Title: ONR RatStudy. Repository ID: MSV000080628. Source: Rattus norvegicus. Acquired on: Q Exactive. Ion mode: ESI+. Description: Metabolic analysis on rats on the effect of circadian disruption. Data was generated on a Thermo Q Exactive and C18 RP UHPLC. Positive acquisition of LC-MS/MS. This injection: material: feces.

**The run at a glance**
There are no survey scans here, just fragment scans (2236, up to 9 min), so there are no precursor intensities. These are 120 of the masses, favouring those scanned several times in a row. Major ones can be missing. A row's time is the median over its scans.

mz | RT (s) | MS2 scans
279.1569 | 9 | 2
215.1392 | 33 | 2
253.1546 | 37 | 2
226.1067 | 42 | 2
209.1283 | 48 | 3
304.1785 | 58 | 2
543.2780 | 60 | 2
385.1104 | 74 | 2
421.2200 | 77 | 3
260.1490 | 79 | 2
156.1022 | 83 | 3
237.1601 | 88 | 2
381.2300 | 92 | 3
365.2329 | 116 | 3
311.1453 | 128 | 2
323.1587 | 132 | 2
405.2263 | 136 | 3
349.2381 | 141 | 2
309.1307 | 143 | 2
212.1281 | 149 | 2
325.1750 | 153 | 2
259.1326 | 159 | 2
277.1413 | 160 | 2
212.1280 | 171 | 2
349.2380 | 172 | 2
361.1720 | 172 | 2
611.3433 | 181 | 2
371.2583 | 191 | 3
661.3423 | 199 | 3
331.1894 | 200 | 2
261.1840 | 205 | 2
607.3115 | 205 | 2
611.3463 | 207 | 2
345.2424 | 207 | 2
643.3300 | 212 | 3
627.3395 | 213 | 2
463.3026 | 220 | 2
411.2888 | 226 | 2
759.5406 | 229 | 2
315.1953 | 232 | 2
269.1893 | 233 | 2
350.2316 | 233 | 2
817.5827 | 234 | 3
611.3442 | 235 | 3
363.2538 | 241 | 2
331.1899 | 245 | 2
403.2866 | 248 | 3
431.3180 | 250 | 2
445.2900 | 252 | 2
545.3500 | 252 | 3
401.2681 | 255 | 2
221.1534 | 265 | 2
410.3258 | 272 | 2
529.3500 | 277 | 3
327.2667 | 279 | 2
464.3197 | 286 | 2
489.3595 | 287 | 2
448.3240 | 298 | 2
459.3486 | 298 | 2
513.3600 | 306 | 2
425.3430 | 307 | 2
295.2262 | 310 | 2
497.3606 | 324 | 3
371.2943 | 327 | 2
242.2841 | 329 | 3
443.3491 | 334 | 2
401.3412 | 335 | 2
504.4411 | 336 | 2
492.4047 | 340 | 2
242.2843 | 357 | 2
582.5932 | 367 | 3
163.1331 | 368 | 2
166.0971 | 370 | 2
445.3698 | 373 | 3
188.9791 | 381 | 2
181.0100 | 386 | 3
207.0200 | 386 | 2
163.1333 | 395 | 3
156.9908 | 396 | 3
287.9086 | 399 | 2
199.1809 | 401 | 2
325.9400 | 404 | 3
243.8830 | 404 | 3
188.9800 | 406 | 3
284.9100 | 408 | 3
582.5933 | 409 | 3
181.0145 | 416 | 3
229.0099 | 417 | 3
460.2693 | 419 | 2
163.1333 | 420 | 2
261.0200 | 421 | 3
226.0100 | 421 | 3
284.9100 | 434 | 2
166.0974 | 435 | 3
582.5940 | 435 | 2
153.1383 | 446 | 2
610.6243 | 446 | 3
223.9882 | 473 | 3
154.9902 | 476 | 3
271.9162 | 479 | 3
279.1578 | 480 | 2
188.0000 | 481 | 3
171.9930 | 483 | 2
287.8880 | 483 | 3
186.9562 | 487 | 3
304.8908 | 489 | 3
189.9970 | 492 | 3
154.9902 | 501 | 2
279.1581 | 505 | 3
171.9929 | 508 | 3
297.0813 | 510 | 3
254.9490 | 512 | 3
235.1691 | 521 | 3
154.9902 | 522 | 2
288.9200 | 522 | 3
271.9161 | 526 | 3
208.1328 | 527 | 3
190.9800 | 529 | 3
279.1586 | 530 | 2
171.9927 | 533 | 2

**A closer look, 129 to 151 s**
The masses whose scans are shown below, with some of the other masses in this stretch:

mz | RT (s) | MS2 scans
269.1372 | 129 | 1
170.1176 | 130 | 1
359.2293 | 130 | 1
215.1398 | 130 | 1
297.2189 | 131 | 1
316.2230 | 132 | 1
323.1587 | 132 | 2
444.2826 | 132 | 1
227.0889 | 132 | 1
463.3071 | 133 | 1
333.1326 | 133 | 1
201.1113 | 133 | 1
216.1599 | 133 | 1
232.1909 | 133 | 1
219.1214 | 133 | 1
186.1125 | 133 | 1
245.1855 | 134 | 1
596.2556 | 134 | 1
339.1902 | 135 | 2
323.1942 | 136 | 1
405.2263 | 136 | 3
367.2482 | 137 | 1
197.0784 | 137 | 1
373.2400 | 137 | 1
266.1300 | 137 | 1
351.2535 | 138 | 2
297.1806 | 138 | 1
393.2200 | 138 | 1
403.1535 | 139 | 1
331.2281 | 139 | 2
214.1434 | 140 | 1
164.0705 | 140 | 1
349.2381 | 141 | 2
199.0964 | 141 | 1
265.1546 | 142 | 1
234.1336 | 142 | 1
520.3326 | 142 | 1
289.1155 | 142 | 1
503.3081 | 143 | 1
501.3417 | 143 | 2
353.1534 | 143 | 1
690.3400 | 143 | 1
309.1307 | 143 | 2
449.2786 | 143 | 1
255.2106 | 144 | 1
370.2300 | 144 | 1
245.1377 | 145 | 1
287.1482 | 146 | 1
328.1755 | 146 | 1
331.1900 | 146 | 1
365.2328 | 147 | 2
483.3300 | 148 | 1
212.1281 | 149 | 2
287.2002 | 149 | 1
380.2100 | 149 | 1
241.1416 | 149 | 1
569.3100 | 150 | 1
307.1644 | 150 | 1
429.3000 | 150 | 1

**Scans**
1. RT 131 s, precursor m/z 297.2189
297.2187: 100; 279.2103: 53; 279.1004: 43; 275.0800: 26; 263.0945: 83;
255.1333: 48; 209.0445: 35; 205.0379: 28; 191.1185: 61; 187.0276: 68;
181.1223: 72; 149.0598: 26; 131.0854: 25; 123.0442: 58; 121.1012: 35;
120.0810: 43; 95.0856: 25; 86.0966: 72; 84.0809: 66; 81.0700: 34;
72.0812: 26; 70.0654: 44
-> By mass alone: 131.0854 C10H11+, 120.0810 C8H10N+, 95.0856 C7H11+, 86.0966 C5H12N+, 84.0809 C5H10N+, 81.0700 C6H9+, 72.0812 C4H10N+, 70.0654 C4H8N+. Commonly read as 120.0810 (phenylalanine immonium), 86.0966 (leucine or isoleucine immonium), 84.0809 (lysine or pipecolate immonium), though other structures fit.

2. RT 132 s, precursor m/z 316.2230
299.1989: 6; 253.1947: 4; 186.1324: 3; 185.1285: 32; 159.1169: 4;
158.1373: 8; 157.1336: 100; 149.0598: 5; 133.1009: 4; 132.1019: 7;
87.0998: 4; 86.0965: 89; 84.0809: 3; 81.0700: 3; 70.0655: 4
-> Likely formula C15H29N3O4 ([M+H]+, ion C15H30N3O4+). (p = 0.97).
Candidates for C15H29N3O4 [M+H]+, with the chance of each: Ala-Ile-Ile, CCC(C)C(NC(=O)C(NC(=O)C(C)N)C(C)CC)C(=O)O 8%; Ala-Ile-Leu, CCC(C)C(NC(=O)C(C)N)C(=O)NC(CC(C)C)C(=O)O 6%; Ala-Leu-Ile, CCC(C)C(NC(=O)C(CC(C)C)NC(=O)C(C)N)C(=O)O 5%; Ala-Leu-Leu, CC(C)CC(NC(=O)C(CC(C)C)NC(=O)C(C)N)C(=O)O 3%; not listed 78%
Fragment ions: 185.1285 C9H17N2O2+; 157.1336 C8H17N2O+; 149.0598 C9H9O2+; 132.1019 C6H14NO2+; 86.0965 C5H12N+; 70.0655 C4H8N+

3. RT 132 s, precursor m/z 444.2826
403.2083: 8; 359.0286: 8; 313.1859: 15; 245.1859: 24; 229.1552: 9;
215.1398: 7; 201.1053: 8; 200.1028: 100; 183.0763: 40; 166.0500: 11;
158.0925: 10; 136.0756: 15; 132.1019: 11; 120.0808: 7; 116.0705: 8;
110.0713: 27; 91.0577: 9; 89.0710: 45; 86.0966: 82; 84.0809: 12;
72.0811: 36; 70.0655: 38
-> Likely formula C20H37N5O6 ([M+H]+, ion C20H38N5O6+). (p = 0.94).
Fragment ions: 313.1859 C14H25N4O4+; 245.1859 C12H25N2O3+; 229.1552 C11H21N2O3+; 215.1398 C10H19N2O3+; 200.1028 C8H14N3O3+; 183.0763 C8H11N2O3+; 166.0500 C8H8NO3+; 158.0925 C6H12N3O2+; 136.0756 C8H10NO+; 132.1019 C6H14NO2+; 120.0808 C8H10N+; 116.0705 C5H10NO2+; 110.0713 C5H8N3+; 89.0710 C3H9N2O+; 86.0966 C5H12N+; 84.0809 C5H10N+; 72.0811 C4H10N+; 70.0655 C4H8N+

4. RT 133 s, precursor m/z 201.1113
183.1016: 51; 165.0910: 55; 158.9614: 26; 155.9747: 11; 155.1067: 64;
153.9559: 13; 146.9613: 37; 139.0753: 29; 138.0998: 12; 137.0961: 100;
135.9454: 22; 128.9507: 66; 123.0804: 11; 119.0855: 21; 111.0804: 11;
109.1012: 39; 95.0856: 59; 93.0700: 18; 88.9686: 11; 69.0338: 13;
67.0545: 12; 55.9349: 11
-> Ion formula C10H17O4+; adduct and structure open. (p = 1.00).
Fragment ions: 183.1016 C10H15O3+ loss of H2O; 165.0910 C10H13O2+ loss of 2 H2O; 155.1067 C9H15O2+ loss of CH2O2; 139.0753 C8H11O2+ loss of C2H6O2; 137.0961 C9H13O+ loss of CH2O2 + H2O; 123.0804 C8H11O+ loss of C2H6O3; 119.0855 C9H11+; 111.0804 C7H11O+ loss of C3H6O3; 109.1012 C8H13+ loss of C2H4O4; 95.0856 C7H11+; 93.0700 C7H9+; 69.0338 C4H5O+; 67.0545 C5H7+

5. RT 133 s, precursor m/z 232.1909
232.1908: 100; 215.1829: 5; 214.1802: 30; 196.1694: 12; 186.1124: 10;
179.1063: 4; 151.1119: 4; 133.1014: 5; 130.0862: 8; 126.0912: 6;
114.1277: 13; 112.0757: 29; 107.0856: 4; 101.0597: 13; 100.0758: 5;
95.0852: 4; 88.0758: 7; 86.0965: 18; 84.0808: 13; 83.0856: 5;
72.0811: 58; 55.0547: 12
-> Likely formula C12H25NO3 ([M+H]+, ion C12H26NO3+). (p = 0.91).
Fragment ions: 232.1908 precursor; 214.1802 C12H24NO2+ loss of H2O; 196.1694 C12H22NO+ loss of 2 H2O; 151.1119 C10H15O+; 133.1014 C10H13+; 130.0862 C6H12NO2+; 126.0912 C7H12NO+; 114.1277 C7H16N+; 112.0757 C6H10NO+; 107.0856 C8H11+; 101.0597 C5H9O2+; 100.0758 C5H10NO+; 95.0852 C7H11+; 88.0758 C4H10NO+; 86.0965 C5H12N+; 84.0808 C5H10N+; 83.0856 C6H11+; 72.0811 C4H10N+; 55.0547 C4H7+

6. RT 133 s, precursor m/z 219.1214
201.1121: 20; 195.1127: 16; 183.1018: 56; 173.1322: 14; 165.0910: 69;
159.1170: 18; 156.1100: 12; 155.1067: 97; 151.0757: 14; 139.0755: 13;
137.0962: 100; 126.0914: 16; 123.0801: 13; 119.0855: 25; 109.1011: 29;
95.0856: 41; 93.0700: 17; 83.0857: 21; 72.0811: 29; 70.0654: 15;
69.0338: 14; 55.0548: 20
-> Precursor loses H2O to 201.1121, CH2O2 + H2O to 155.1067. By mass alone: 173.1322 C13H17+, 159.1170 C12H15+, 119.0855 C9H11+, 109.1011 C8H13+, 95.0856 C7H11+, 93.0700 C7H9+, 83.0857 C6H11+, 72.0811 C4H10N+, 70.0654 C4H8N+, 69.0338 C4H5O+, 55.0548 C4H7+.

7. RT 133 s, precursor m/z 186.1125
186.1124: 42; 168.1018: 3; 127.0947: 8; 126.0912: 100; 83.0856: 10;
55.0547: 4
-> Ion formula C9H16NO3+; adduct and structure open. (p = 0.99).
Fragment ions: 186.1124 precursor; 126.0912 C7H12NO+ loss of C2H4O2; 83.0856 C6H11+

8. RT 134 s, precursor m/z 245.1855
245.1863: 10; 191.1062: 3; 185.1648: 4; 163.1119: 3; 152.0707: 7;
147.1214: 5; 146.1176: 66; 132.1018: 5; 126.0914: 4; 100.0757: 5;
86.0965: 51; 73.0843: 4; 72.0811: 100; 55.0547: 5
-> Ion formula C12H25N2O3+; adduct and structure open. (p = 1.00). Class: Carboxylic acids and derivatives.
Fragment ions: 245.1863 precursor; 185.1648 C10H21N2O+ loss of C2H4O2; 146.1176 C7H16NO2+ loss of C5H9NO; 132.1018 C6H14NO2+; 100.0757 C5H10NO+; 86.0965 C5H12N+; 72.0811 C4H10N+; 55.0547 C4H7+

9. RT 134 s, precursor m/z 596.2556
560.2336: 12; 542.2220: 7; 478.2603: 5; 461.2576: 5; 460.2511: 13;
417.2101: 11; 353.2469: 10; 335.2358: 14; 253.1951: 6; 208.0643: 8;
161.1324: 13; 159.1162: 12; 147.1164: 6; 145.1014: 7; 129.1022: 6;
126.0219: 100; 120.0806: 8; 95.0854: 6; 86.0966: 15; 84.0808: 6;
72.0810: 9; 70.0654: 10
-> Likely formula C26H45NO10S2 ([M+H]+, ion C26H46NO10S2+). (p = 0.93). Class: Steroids and steroid derivatives.
Fragment ions: 560.2336 C26H42NO8S2+ loss of 2 H2O; 542.2220 C26H40NO7S2+ loss of 3 H2O; 461.2576 C23H41O7S+; 460.2511 C22H38NO9+; 353.2469 C24H33O2+; 335.2358 C24H31O+; 253.1951 C19H25+; 208.0643 C7H14NO4S+; 161.1324 C12H17+; 159.1162 C12H15+; 147.1164 C11H15+; 145.1014 C11H13+; 126.0219 C2H8NO3S+; 120.0806 C8H10N+; 95.0854 C7H11+; 86.0966 C5H12N+; 84.0808 C5H10N+; 72.0810 C4H10N+; 70.0654 C4H8N+

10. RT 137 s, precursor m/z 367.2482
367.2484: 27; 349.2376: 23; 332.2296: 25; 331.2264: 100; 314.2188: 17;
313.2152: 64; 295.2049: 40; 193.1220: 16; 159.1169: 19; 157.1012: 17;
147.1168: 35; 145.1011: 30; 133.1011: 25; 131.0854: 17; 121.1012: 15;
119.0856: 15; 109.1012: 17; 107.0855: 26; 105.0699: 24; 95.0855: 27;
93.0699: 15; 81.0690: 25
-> Likely formula C21H34O5 ([M+H]+, ion C21H35O5+). (p = 0.97). Class: Steroids and steroid derivatives.
Candidates for C21H34O5 [M+H]+, with the chance of each: Cortolone, CC12CCC(O)CC1CCC1C2C(=O)CC2(C)C1CCC2(O)C(O)CO 36%; CC12CC(=O)C3C(CCC4C(O)C(O)CCC43C)C1CCC2C(O)CO (in silico) 3%; not listed 61%
Fragment ions: 367.2484 precursor; 349.2376 C21H33O4+ loss of H2O; 331.2264 C21H31O3+ loss of 2 H2O; 313.2152 C21H29O2+ loss of 3 H2O; 295.2049 C21H27O+; 193.1220 C12H17O2+; 159.1169 C12H15+; 157.1012 C12H13+; 147.1168 C11H15+; 145.1011 C11H13+; 133.1011 C10H13+; 131.0854 C10H11+; 119.0856 C9H11+; 109.1012 C8H13+; 107.0855 C8H11+; 105.0699 C8H9+; 95.0855 C7H11+; 93.0699 C7H9+; 81.0690 C6H9+

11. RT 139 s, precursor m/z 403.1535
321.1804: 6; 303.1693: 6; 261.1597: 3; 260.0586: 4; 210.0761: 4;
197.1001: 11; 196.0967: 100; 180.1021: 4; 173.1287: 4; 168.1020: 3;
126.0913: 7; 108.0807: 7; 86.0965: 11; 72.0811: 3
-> By mass alone: 108.0807 C7H10N+, 86.0965 C5H12N+. Ranked ion formulas (unconfirmed): C17H27N2O7S+ 0.18.

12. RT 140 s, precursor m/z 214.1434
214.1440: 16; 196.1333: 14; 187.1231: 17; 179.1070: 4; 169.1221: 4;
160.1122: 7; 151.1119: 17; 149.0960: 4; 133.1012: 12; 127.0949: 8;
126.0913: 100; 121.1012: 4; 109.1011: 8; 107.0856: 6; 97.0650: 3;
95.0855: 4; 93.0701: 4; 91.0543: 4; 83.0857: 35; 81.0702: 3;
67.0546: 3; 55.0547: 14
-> Ion formula C11H20NO3+; adduct and structure open. (p = 0.96).
Fragment ions: 214.1440 precursor; 196.1333 C11H18NO2+ loss of H2O; 160.1122 C11H14N+ loss of 3 H2O; 151.1119 C10H15O+ loss of CH5NO2; 149.0960 C10H13O+; 133.1012 C10H13+; 126.0913 C7H12NO+ loss of C4H8O2; 109.1011 C8H13+; 107.0856 C8H11+; 83.0857 C6H11+; 55.0547 C4H7+

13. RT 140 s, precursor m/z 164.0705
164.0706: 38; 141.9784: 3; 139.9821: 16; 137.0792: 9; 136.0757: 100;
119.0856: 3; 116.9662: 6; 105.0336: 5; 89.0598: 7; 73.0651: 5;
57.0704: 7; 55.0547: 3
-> Ion formula C9H10NO2+; adduct and structure open. (p = 1.00).
Candidates for C9H11NO3 [M+H-H2O]+, with the chance of each: Tyrosine, NC(Cc1ccc(O)cc1)C(=O)O 15%; not listed 85%
Fragment ions: 164.0706 precursor; 136.0757 C8H10NO+ loss of CO; 105.0336 C7H5O+ loss of C2H5NO

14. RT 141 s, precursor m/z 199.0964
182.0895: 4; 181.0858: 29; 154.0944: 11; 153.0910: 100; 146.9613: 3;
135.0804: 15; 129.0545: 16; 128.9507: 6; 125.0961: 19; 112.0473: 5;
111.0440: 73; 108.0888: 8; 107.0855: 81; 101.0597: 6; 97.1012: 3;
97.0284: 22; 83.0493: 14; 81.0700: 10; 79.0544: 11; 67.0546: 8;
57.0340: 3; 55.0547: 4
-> Ion formula C10H15O4+; adduct and structure open. (p = 1.00).
Fragment ions: 181.0858 C10H13O3+ loss of H2O; 153.0910 C9H13O2+ loss of CH2O2; 135.0804 C9H11O+ loss of CH2O2 + H2O; 129.0545 C6H9O3+ loss of C4H6O; 125.0961 C8H13O+ loss of C2H2O3; 111.0440 C6H7O2+ loss of C4H8O2; 107.0855 C8H11+ loss of C2H4O4; 101.0597 C5H9O2+ loss of C5H6O2; 97.0284 C5H5O2+; 83.0493 C5H7O+; 81.0700 C6H9+; 79.0544 C6H7+; 67.0546 C5H7+; 55.0547 C4H7+

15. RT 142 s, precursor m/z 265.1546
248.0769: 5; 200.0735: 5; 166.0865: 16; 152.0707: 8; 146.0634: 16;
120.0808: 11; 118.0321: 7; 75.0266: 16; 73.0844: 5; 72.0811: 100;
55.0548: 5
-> [M+H]+ of C14H20N2O3. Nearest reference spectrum Valylphenylalanine, CC(C)C(N)C(=O)NC(Cc1ccccc1)C(=O)O; the fit is partial, so an isomer is as likely. Compound class: Carboxylic acids and derivatives.
Fragment ions: 166.0865 C9H12NO2+ loss of C5H9NO; 120.0808 C8H10N+; 72.0811 C4H10N+; 55.0548 C4H7+

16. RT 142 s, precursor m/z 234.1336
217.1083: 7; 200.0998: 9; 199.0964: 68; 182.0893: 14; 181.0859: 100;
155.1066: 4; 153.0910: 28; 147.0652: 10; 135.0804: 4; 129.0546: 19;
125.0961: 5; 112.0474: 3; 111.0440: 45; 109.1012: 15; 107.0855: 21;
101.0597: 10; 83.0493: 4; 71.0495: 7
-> Likely formula C10H16O5 ([M+NH4]+, ion C10H20NO5+). (p = 0.98).
Fragment ions: 217.1083 C10H17O5+ loss of NH3; 199.0964 C10H15O4+ loss of H2O + NH3; 181.0859 C10H13O3+ loss of 2 H2O + NH3; 153.0910 C9H13O2+; 147.0652 C6H11O4+ loss of C4H9NO; 129.0546 C6H9O3+; 125.0961 C8H13O+; 111.0440 C6H7O2+; 109.1012 C8H13+; 107.0855 C8H11+; 101.0597 C5H9O2+; 83.0493 C5H7O+; 71.0495 C4H7O+

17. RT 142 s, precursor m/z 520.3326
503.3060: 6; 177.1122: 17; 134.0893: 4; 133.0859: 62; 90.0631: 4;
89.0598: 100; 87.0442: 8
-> [M+NH4]+, C22H46O12, OCCOCCOCCOCCOCCOCCOCCOCCOCCOCCOCCO, undecaethylene glycol [level 2]. (Organooxygen compounds).
Fragment ions: 503.3060 C22H47O12+ loss of NH3; 177.1122 C8H17O4+; 133.0859 C6H13O3+; 89.0598 C4H9O2+; 87.0442 C4H7O2+

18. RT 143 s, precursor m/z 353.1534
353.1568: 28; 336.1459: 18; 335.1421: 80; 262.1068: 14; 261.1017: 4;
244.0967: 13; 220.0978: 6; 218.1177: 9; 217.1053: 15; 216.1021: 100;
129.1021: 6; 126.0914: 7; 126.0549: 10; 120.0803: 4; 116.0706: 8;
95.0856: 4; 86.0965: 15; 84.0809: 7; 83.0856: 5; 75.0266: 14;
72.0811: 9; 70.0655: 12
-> Precursor loses H2O to 335.1421. By mass alone: 116.0706 C5H10NO2+, 86.0965 C5H12N+, 84.0809 C5H10N+, 72.0811 C4H10N+, 70.0655 C4H8N+. Commonly read as 86.0965 (leucine or isoleucine immonium), though other structures fit. Ranked ion formulas (unconfirmed): C17H25N2O4S+ 0.38.

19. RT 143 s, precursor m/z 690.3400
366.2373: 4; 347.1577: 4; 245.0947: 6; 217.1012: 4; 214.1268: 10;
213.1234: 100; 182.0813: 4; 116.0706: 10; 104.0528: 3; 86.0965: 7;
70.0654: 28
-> Ion formula C30H52N5O11S+; adduct and structure open. (p = 0.91).
Fragment ions: 213.1234 C10H17N2O3+; 182.0813 C9H12NO3+; 116.0706 C5H10NO2+; 86.0965 C5H12N+; 70.0654 C4H8N+

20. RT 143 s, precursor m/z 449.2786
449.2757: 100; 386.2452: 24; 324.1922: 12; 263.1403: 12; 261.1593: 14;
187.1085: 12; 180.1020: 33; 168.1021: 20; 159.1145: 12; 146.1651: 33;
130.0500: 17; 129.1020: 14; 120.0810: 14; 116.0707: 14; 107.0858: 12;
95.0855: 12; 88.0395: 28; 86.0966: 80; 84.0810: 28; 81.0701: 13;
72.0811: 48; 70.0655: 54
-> By mass alone: 146.1651 C7H20N3+, 130.0500 C5H8NO3+, 120.0810 C8H10N+, 116.0707 C5H10NO2+, 107.0858 C8H11+, 95.0855 C7H11+, 88.0395 C3H6NO2+, 86.0966 C5H12N+, 84.0810 C5H10N+, 81.0701 C6H9+, 72.0811 C4H10N+, 70.0655 C4H8N+. Commonly read as 120.0810 (phenylalanine immonium), 86.0966 (leucine or isoleucine immonium), 84.0810 (lysine or pipecolate immonium), though other structures fit.

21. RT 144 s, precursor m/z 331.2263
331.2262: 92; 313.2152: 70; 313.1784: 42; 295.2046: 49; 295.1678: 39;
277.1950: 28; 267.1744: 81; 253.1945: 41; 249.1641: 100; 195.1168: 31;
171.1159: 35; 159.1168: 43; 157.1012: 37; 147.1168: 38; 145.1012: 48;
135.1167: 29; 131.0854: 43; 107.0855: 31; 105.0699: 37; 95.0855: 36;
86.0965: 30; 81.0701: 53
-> Precursor loses H2O to 313.2152, 2 H2O to 295.2046, 3 H2O to 277.1950. By mass alone: 159.1168 C12H15+, 157.1012 C12H13+, 147.1168 C11H15+, 145.1012 C11H13+, 135.1167 C10H15+, 131.0854 C10H11+, 107.0855 C8H11+, 105.0699 C8H9+, 95.0855 C7H11+, 86.0965 C5H12N+, 81.0701 C6H9+. Commonly read as 86.0965 (leucine or isoleucine immonium), though other structures fit.

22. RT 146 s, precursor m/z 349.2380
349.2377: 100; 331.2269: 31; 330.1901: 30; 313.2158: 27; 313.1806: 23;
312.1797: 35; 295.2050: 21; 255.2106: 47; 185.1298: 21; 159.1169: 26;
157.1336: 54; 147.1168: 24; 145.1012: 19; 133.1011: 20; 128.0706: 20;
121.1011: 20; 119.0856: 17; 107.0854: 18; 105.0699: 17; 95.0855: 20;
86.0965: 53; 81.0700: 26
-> Elutes with scan 10, and the two masses fit one molecule, C21H34O5, as [M+H]+ there and [M+H-H2O]+ here. From this scan alone: Precursor loses H2O to 331.2269, 2 H2O to 313.2158. By mass alone: 159.1169 C12H15+, 147.1168 C11H15+, 145.1012 C11H13+, 133.1011 C10H13+, 119.0856 C9H11+, 107.0854 C8H11+, 105.0699 C8H9+, 95.0855 C7H11+, 86.0965 C5H12N+, 81.0700 C6H9+. Commonly read as 86.0965 (leucine or isoleucine immonium), though other structures fit.

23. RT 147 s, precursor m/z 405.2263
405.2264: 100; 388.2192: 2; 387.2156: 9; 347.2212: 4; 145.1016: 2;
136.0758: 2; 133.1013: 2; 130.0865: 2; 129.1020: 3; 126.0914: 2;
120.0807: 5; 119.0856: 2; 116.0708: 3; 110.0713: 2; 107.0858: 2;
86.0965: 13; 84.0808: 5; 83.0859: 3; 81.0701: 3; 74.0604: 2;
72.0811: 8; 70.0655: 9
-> Precursor loses H2O to 387.2156. By mass alone: 145.1016 C11H13+, 133.1013 C10H13+, 130.0865 C6H12NO2+, 120.0807 C8H10N+, 119.0856 C9H11+, 116.0708 C5H10NO2+, 107.0858 C8H11+, 86.0965 C5H12N+, 84.0808 C5H10N+, 83.0859 C6H11+, 81.0701 C6H9+, 74.0604 C3H8NO+, 72.0811 C4H10N+, 70.0655 C4H8N+. Commonly read as 120.0807 (phenylalanine immonium), 86.0965 (leucine or isoleucine immonium), 84.0808 (lysine or pipecolate immonium), though other structures fit.

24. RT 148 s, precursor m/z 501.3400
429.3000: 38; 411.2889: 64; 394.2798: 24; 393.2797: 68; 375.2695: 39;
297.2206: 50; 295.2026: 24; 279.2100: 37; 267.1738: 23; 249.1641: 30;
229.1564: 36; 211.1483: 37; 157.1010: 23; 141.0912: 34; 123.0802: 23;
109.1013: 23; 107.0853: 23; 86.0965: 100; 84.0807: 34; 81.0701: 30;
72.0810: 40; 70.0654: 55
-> By mass alone: 157.1010 C12H13+, 141.0912 C8H13O2+, 109.1013 C8H13+, 107.0853 C8H11+, 86.0965 C5H12N+, 84.0807 C5H10N+, 81.0701 C6H9+, 72.0810 C4H10N+, 70.0654 C4H8N+. Commonly read as 86.0965 (leucine or isoleucine immonium), 84.0807 (lysine or pipecolate immonium), 70.0654 (proline immonium), though other structures fit.

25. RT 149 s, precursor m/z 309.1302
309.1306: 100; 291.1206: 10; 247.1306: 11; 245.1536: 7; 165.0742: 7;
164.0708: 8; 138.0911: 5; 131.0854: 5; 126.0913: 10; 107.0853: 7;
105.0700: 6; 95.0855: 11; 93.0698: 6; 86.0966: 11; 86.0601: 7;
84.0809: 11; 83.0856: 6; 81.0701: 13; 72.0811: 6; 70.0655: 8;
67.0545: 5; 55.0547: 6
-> Precursor loses H2O to 291.1206. By mass alone: 131.0854 C10H11+, 107.0853 C8H11+, 105.0700 C8H9+, 95.0855 C7H11+, 93.0698 C7H9+, 86.0966 C5H12N+, 86.0601 C4H8NO+, 84.0809 C5H10N+, 83.0856 C6H11+, 81.0701 C6H9+, 72.0811 C4H10N+, 70.0655 C4H8N+, 67.0545 C5H7+, 55.0547 C4H7+. Commonly read as 86.0966 (leucine or isoleucine immonium), 84.0809 (lysine or pipecolate immonium), 70.0655 (proline immonium), though other structures fit. Ranked ion formulas (unconfirmed): C12H25N2O3S2+ 0.14.

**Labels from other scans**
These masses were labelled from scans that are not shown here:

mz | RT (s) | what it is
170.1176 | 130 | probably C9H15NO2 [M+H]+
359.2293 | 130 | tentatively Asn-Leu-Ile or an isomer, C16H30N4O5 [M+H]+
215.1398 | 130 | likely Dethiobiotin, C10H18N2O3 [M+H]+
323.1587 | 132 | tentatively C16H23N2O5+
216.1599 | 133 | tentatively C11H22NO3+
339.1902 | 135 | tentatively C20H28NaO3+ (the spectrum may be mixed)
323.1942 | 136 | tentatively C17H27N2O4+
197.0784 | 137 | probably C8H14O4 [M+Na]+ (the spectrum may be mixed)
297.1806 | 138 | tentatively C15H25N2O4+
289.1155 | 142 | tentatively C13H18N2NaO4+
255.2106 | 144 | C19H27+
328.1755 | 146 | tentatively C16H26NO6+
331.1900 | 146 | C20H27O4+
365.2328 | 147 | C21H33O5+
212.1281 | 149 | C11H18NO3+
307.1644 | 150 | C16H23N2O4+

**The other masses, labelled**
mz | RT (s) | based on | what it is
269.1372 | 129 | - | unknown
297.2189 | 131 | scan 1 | unknown
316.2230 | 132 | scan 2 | probably C15H29N3O4 [M+H]+
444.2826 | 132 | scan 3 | probably C20H37N5O6 [M+H]+
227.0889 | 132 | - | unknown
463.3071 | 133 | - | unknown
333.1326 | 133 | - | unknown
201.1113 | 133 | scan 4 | C10H17O4+
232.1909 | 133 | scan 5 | probably C12H25NO3 [M+H]+
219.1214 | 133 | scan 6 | unknown
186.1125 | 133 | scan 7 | C9H16NO3+
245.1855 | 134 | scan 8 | C12H25N2O3+
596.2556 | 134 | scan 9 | probably C26H45NO10S2 [M+H]+
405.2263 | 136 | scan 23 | unknown
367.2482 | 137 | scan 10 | probably C21H34O5 [M+H]+
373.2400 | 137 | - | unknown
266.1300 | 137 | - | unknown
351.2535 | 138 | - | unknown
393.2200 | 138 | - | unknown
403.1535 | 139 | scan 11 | unknown
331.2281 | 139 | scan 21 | unknown
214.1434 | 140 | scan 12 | C11H20NO3+
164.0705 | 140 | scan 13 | C9H10NO2+
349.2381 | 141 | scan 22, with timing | probably [M+H-H2O]+ of the molecule that gives 367.2482 (C21H34O5)
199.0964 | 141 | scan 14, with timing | probably [M+H-H2O]+ of the molecule that gives 234.1336 (C10H16O5)
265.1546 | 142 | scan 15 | tentatively Valylphenylalanine or an isomer, C14H20N2O3 [M+H]+
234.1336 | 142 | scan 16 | probably C10H16O5 [M+NH4]+
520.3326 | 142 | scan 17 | putatively undecaethylene glycol, C22H46O12 [M+NH4]+, usually a lab contaminant
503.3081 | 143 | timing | probably [M+H]+ of the molecule that gives 520.3326 (putatively undecaethylene glycol), usually a lab contaminant
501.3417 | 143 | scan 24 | unknown
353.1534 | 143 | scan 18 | unknown
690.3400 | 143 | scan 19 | C30H52N5O11S+
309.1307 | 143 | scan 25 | unknown
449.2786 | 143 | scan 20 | unknown
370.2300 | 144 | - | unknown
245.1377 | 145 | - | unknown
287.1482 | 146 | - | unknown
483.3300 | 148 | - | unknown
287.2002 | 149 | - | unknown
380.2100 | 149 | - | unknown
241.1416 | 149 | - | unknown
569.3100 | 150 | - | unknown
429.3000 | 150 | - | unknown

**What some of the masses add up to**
- At 137 s, 2 masses probably come from one molecule, C21H34O5: 367.2482 [M+H]+ and 349.2381 [M+H-H2O]+.
- At 142 s, 2 masses probably come from one molecule, C10H16O5: 234.1336 [M+NH4]+ and 199.0964 [M+H-H2O]+.
- At 142 s, 2 masses probably come from one molecule, putatively undecaethylene glycol (C22H46O12), usually a lab contaminant: 520.3326 [M+NH4]+ and 503.3081 [M+H]+.